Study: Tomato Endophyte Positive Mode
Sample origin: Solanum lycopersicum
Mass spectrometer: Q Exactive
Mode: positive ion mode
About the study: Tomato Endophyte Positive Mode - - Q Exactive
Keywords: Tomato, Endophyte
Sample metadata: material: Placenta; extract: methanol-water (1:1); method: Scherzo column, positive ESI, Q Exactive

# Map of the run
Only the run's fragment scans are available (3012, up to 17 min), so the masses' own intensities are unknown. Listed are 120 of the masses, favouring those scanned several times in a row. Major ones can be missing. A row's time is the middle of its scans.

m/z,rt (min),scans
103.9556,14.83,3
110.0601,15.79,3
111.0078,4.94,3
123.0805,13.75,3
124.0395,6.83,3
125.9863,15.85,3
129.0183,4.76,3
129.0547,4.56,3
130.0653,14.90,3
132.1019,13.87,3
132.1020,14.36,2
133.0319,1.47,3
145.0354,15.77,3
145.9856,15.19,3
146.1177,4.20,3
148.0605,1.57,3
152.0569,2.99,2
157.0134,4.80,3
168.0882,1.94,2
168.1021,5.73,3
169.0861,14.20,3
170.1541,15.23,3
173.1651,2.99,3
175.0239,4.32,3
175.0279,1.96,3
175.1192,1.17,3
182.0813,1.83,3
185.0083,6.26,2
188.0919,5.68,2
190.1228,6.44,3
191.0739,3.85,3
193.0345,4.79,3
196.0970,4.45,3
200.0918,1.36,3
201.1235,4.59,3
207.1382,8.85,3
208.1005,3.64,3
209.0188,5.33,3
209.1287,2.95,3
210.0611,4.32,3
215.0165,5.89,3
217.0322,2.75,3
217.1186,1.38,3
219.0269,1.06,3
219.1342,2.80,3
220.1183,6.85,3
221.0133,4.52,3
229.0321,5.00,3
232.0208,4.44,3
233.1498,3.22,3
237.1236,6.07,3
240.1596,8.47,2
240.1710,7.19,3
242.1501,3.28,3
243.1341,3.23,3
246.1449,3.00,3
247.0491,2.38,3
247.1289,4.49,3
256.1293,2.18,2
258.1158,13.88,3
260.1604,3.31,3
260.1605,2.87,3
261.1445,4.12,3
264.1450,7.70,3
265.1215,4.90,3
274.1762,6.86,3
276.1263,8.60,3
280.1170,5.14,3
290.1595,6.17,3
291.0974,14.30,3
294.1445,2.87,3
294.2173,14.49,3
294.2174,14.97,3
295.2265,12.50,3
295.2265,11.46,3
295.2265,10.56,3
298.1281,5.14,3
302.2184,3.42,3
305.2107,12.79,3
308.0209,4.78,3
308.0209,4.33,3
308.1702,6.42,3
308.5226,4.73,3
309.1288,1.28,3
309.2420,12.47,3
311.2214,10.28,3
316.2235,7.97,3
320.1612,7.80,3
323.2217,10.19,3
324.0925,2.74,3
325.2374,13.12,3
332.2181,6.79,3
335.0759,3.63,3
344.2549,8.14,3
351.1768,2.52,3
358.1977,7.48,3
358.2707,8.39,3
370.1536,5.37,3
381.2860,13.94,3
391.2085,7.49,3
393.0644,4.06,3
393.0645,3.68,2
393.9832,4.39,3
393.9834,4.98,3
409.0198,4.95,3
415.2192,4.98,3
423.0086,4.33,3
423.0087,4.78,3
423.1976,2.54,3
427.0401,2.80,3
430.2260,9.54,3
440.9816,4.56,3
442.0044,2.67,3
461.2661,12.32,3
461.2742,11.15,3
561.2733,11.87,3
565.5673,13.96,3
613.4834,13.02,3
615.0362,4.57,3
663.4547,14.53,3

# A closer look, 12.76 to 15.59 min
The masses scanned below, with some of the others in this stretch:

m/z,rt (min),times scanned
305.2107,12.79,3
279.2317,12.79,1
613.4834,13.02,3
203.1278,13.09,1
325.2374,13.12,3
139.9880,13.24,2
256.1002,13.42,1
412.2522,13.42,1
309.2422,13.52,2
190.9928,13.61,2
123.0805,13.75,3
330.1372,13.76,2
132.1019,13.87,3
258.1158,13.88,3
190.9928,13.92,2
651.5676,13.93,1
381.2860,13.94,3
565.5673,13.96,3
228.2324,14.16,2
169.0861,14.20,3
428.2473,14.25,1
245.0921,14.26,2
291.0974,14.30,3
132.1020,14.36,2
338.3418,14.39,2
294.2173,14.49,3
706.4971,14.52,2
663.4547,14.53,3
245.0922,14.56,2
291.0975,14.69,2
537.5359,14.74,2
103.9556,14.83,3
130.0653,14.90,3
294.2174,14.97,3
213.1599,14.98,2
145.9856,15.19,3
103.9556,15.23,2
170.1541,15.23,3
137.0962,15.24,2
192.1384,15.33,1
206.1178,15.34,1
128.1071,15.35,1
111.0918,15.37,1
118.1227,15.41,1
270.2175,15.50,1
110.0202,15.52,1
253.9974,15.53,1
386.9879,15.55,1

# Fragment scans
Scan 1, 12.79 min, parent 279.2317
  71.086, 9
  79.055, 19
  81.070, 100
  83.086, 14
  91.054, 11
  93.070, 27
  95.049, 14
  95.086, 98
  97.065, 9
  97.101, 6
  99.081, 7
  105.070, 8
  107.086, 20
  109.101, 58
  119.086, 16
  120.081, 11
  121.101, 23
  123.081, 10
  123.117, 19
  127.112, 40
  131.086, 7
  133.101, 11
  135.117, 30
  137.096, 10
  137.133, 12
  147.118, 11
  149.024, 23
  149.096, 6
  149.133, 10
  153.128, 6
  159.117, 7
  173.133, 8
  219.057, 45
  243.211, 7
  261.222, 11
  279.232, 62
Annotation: Level 3: C18H30O2 | [M+H]+ | FA 18:3 or isomer. (fatty acid).
Fragment ions:
m/z 79.055 C6H7+
m/z 81.070 C6H9+
m/z 83.086 C6H11+
m/z 91.054 C7H7+
m/z 93.070 C7H9+
m/z 95.086 C7H11+
m/z 97.065 C6H9O+
m/z 97.101 C7H13+
m/z 99.081 C6H11O+
m/z 105.070 C8H9+
m/z 107.086 C8H11+
m/z 109.101 C8H13+
m/z 119.086 C9H11+
m/z 121.101 C9H13+
m/z 123.081 C8H11O+
m/z 123.117 C9H15+
m/z 131.086 C10H11+
m/z 133.101 C10H13+
m/z 135.117 C10H15+
m/z 137.133 C10H17+
m/z 147.118 C11H15+
m/z 149.096 C10H13O+
m/z 149.133 C11H17+
m/z 243.211 C18H27+ (loss of 2 H2O)
m/z 261.222 C18H29O+ (loss of H2O)
m/z 279.232 precursor

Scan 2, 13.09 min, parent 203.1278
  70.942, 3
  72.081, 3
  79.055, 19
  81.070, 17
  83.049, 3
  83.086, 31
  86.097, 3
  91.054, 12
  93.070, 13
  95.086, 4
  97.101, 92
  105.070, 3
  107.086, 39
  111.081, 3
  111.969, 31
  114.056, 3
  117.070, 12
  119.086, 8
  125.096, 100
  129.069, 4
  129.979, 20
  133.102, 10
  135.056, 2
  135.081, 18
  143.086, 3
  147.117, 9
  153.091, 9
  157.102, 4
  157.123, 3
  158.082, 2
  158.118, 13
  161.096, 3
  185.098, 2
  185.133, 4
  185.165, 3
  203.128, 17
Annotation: Ion formula C10H19O4+; adduct and structure open.
Fragment ions:
m/z 79.055 C6H7+
m/z 81.070 C6H9+
m/z 83.086 C6H11+
m/z 91.054 C7H7+
m/z 93.070 C7H9+
m/z 95.086 C7H11+
m/z 97.101 C7H13+
m/z 107.086 C8H11+
m/z 117.070 C9H9+
m/z 119.086 C9H11+
m/z 125.096 C8H13O+ (loss of C2H6O3)
m/z 135.081 C9H11O+
m/z 153.091 C9H13O2+
m/z 203.128 precursor

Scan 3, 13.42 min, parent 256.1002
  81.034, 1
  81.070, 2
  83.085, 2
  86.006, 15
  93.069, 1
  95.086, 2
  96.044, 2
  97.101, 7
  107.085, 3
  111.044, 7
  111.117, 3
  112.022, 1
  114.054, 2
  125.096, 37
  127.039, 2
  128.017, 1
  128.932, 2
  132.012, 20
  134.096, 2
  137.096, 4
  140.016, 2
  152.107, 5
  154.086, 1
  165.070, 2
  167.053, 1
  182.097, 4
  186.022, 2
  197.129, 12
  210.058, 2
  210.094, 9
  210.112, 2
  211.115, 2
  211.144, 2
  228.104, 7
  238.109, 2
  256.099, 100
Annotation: Best ion formula, uncertain: C12H18NO3S+.
Fragment ions:
m/z 81.070 C6H9+
m/z 83.085 C6H11+
m/z 86.006 C3H4NS+
m/z 93.069 C7H9+
m/z 95.086 C7H11+
m/z 96.044 C5H6NO+
m/z 97.101 C7H13+
m/z 107.085 C8H11+
m/z 111.044 C6H7O2+
m/z 111.117 C8H15+
m/z 114.054 C5H8NO2+
m/z 125.096 C8H13O+
m/z 127.039 C6H7O3+
m/z 132.012 C4H6NO2S+
m/z 134.096 C9H12N+
m/z 137.096 C9H13O+
m/z 140.016 C6H6NOS+
m/z 152.107 C9H14NO+
m/z 186.022 C7H8NO3S+ (loss of C5H10)
m/z 210.058 C10H12NO2S+ (loss of C2H6O)
m/z 210.112 C11H16NO3+ (loss of CH2S)
m/z 256.099 precursor

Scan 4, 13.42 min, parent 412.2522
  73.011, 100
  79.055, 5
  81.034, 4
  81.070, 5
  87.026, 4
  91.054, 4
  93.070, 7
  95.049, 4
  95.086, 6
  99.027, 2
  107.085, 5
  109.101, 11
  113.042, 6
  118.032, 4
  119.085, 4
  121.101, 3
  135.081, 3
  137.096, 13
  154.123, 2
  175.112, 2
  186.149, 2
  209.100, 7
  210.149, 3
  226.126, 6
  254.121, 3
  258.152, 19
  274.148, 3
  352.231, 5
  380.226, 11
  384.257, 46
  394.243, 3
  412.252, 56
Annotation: Best ion formula, uncertain: C22H38NO4S+.
Fragment ions:
m/z 73.011 C3H5S+
m/z 79.055 C6H7+
m/z 81.070 C6H9+
m/z 91.054 C7H7+
m/z 93.070 C7H9+
m/z 95.049 C6H7O+
m/z 95.086 C7H11+
m/z 107.085 C8H11+
m/z 109.101 C8H13+
m/z 113.042 C6H9S+
m/z 118.032 C4H8NOS+
m/z 119.085 C9H11+
m/z 137.096 C9H13O+
m/z 209.100 C12H17OS+
m/z 226.126 C12H20NOS+
m/z 258.152 C13H24NO2S+
m/z 352.231 C20H34NO2S+ (loss of C2H4O2)
m/z 380.226 C21H34NO3S+ (loss of CH4O)
m/z 384.257 C21H38NO3S+ (loss of CO)
m/z 412.252 precursor

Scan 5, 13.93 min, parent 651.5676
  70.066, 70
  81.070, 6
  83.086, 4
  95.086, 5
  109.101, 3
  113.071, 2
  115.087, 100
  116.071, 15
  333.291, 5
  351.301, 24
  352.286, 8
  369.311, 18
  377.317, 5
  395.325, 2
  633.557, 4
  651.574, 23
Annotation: C39H75N2O5+; most likely C39H74N2O5 as [M+H]+. No structure assigned. Class: Carboxylic acids and derivatives.
Fragment ions:
m/z 70.066 C4H8N+
m/z 81.070 C6H9+
m/z 95.086 C7H11+
m/z 115.087 C5H11N2O+
m/z 116.071 C5H10NO2+
m/z 333.291 C21H37N2O+
m/z 351.301 C21H39N2O2+
m/z 352.286 C21H38NO3+
m/z 369.311 C21H41N2O3+
m/z 377.317 C23H41N2O2+
m/z 633.557 C39H73N2O4+ (loss of H2O)
m/z 651.574 precursor
Chance of each structure for C39H74N2O5 [M+H]+:
CCCCCCCCC=CCCCCCCCC(=O)OC(CCCCCCCCCCCCC)CC(=O)NC(CCCN)C(=O)O (in silico) 12%
CCCCCCCCC=CCCCCCCCC(=O)OC(CCCCCCCC)CCCCCCC(=O)NC(CCCN)C(=O)O 8%
CCCCCCC=CCCCCCCCC(=O)OC(CCCCCCCCC)CCCCCCCC(=O)NC(CCCN)C(=O)O 5%
not listed 75%

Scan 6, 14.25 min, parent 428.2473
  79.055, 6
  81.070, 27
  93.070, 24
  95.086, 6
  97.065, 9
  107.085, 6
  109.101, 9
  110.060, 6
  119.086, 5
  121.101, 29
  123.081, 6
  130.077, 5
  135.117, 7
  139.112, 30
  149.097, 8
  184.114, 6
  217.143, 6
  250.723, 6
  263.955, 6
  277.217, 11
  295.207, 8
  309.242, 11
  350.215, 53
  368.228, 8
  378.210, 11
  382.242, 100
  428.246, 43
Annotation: Best ion formula, uncertain: C22H38NO5S+.
Fragment ions:
m/z 79.055 C6H7+
m/z 81.070 C6H9+
m/z 93.070 C7H9+
m/z 95.086 C7H11+
m/z 97.065 C6H9O+
m/z 107.085 C8H11+
m/z 109.101 C8H13+
m/z 110.060 C6H8NO+
m/z 119.086 C9H11+
m/z 121.101 C9H13+
m/z 123.081 C8H11O+
m/z 135.117 C10H15+
m/z 139.112 C9H15O+
m/z 149.097 C10H13O+
m/z 217.143 C11H21O4+
m/z 277.217 C18H29O2+
m/z 295.207 C21H27O+
m/z 309.242 C19H33O3+
m/z 350.215 C20H32NO2S+ (loss of C2H6O3)
m/z 368.228 C20H34NO3S+ (loss of C2H4O2)
m/z 378.210 C21H32NO3S+
m/z 382.242 C21H36NO3S+ (loss of CH2O2)
m/z 428.246 precursor

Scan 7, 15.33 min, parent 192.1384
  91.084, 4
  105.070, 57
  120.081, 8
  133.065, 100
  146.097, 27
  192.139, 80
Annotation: Ion formula C12H18NO+; adduct and structure open.
Fragment ions:
m/z 105.070 C8H9+ (loss of C4H9NO)
m/z 120.081 C8H10N+ (loss of C4H8O)
m/z 133.065 C9H9O+ (loss of C3H9N)
m/z 146.097 C10H12N+ (loss of C2H6O)
m/z 192.139 precursor

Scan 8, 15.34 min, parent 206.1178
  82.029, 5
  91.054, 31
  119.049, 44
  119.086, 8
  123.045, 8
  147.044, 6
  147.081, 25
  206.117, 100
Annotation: Ion formula C12H16NO2+; adduct and structure open.
Fragment ions:
m/z 82.029 C4H4NO+
m/z 91.054 C7H7+
m/z 119.049 C8H7O+ (loss of C4H9NO)
m/z 119.086 C9H11+ (loss of C3H5NO2)
m/z 123.045 C7H7O2+ (loss of C5H9N)
m/z 147.044 C9H7O2+ (loss of C3H9N)
m/z 147.081 C10H11O+ (loss of C2H5NO)
m/z 206.117 precursor

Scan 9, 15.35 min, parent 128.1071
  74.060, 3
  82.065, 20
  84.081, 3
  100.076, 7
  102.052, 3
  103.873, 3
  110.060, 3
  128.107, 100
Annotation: Ion formula C7H14NO+; adduct and structure open.
Fragment ions:
m/z 74.060 C3H8NO+ (loss of C4H6)
m/z 82.065 C5H8N+ (loss of C2H6O)
m/z 84.081 C5H10N+ (loss of C2H4O)
m/z 100.076 C5H10NO+ (loss of C2H4)
m/z 128.107 precursor

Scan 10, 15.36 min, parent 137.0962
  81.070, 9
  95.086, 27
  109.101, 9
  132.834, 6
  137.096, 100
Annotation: Ion formula C9H13O+; adduct and structure open.
Fragment ions:
m/z 81.070 C6H9+ (loss of C3H4O)
m/z 95.086 C7H11+ (loss of C2H2O)
m/z 109.101 C8H13+ (loss of CO)
m/z 137.096 precursor
Chance of each structure for C9H12O [M+H]+:
4-methylidene-2,5,6,6a-tetrahydro-1H-pentalen-2-ol, C=C1CCC2CC(O)C=C12 15%
2-cyclohex-2-en-1-ylidenepropanal, CC(C=O)=C1C=CCCC1 7%
7-methylidene-4,5,6,7a-tetrahydro-3aH-1-benzofuran, C=C1CCCC2C=COC12 7%
5-methylidene-4-oxatricyclo[4.3.0.03,8]nonane, C=C1OC2CC3CC2CC13 5%
spiro[2.5]oct-7-ene-7-carbaldehyde, O=CC1=CC2(CCC1)CC2 4%
not listed 62%

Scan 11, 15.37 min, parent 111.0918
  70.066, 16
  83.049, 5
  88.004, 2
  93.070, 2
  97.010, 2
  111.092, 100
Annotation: Ion formula C6H11N2+; adduct and structure open.
Fragment ions:
m/z 70.066 C4H8N+ (loss of C2H3N)
m/z 111.092 precursor

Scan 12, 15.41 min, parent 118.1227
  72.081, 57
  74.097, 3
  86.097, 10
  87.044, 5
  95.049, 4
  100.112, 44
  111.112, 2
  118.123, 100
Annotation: C6H15NO, seen as [M+H]+; assigned to N,N-Diethylethanolamine, CCN(CC)CCO. Class: Organonitrogen compounds.
Fragment ions:
m/z 72.081 C4H10N+ (loss of C2H6O)
m/z 74.097 C4H12N+ (loss of C2H4O)
m/z 86.097 C5H12N+ (loss of CH4O)
m/z 100.112 C6H14N+ (loss of H2O)
m/z 118.123 precursor
Chance of each structure for C6H15NO [M+H]+:
N,N-Diethylethanolamine, CCN(CC)CCO 97%
not listed 3%

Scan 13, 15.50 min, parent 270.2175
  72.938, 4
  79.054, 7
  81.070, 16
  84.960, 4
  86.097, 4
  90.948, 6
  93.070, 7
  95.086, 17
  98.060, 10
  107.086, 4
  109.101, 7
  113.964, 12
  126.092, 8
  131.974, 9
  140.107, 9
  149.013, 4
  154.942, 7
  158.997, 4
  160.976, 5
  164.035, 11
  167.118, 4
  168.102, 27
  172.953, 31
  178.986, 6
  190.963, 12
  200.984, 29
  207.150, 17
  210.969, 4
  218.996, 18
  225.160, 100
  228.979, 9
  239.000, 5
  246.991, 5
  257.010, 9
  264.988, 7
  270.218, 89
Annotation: C14H28N3O2+; most likely C14H27N3O2 as [M+H]+. No structure assigned. A better scan would help confirm this.
Fragment ions:
m/z 79.054 C6H7+
m/z 81.070 C6H9+
m/z 86.097 C5H12N+
m/z 93.070 C7H9+
m/z 95.086 C7H11+
m/z 98.060 C5H8NO+
m/z 107.086 C8H11+
m/z 109.101 C8H13+
m/z 126.092 C7H12NO+
m/z 140.107 C8H14NO+
m/z 167.118 C9H15N2O+
m/z 168.102 C9H14NO2+
m/z 207.150 C12H19N2O+
m/z 225.160 C12H21N2O2+ (loss of C2H7N)
m/z 270.218 precursor

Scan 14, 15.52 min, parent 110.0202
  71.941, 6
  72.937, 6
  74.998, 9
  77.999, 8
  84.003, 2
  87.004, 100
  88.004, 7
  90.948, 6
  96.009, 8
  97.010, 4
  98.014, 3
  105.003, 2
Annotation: Reads as inorganic or metal-containing ion. A better scan would help confirm this.

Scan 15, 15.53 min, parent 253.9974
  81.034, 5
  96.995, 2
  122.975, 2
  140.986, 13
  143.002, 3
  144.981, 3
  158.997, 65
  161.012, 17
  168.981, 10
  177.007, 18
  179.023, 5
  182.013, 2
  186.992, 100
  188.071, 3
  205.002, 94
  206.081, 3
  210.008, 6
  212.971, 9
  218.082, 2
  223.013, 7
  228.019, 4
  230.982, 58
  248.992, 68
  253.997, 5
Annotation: Reads as metal adduct ion.

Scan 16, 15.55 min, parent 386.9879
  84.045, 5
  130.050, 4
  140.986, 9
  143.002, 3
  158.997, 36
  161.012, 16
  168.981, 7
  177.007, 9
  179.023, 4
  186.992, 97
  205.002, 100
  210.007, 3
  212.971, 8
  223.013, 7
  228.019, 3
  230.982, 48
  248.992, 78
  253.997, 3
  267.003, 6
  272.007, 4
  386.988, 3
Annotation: Reads as metal adduct ion.

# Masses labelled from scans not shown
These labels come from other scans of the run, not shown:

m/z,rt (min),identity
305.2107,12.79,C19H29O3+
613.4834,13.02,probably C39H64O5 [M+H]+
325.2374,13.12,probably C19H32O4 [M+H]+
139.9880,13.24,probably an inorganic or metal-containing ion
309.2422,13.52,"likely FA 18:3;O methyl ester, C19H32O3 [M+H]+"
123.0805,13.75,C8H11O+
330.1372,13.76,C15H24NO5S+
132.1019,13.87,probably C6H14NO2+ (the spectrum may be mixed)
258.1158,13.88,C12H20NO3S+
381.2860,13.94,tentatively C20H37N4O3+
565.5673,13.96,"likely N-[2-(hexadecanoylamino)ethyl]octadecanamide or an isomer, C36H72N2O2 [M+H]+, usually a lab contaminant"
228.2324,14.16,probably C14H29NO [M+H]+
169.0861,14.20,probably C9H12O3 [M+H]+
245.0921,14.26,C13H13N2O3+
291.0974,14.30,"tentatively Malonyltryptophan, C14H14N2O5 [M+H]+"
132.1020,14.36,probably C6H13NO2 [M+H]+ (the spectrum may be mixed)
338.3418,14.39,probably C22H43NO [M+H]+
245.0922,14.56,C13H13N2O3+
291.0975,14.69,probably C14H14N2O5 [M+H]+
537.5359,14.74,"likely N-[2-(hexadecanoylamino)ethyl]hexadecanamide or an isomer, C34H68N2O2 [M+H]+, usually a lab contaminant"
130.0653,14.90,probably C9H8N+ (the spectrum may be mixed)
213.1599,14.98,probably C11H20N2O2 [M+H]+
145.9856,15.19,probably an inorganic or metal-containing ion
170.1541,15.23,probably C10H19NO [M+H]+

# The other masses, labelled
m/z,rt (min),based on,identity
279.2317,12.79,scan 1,"tentatively FA 18:3 or an isomer, C18H30O2 [M+H]+"
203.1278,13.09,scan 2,C10H19O4+
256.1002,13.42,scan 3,tentatively C12H18NO3S+
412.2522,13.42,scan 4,tentatively C22H38NO4S+
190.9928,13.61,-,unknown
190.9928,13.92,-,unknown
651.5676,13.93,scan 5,probably C39H74N2O5 [M+H]+
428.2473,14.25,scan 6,tentatively C22H38NO5S+
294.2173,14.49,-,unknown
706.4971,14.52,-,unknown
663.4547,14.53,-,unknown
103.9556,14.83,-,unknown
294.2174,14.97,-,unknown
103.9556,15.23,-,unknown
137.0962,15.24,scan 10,C9H13O+
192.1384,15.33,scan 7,C12H18NO+
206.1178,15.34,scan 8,C12H16NO2+
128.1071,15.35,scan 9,C7H14NO+
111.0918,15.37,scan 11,C6H11N2+
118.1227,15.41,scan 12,"N,N-Diethylethanolamine, C6H15NO [M+H]+, usually a lab contaminant"
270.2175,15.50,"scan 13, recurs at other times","probably C14H27N3O2 [M+H]+ (perhaps background, or a peak's tail)"
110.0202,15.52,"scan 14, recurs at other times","probably an inorganic or metal-containing ion (perhaps background, or a peak's tail)"
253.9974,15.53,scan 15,probably a metal adduct ion
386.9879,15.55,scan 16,probably a metal adduct ion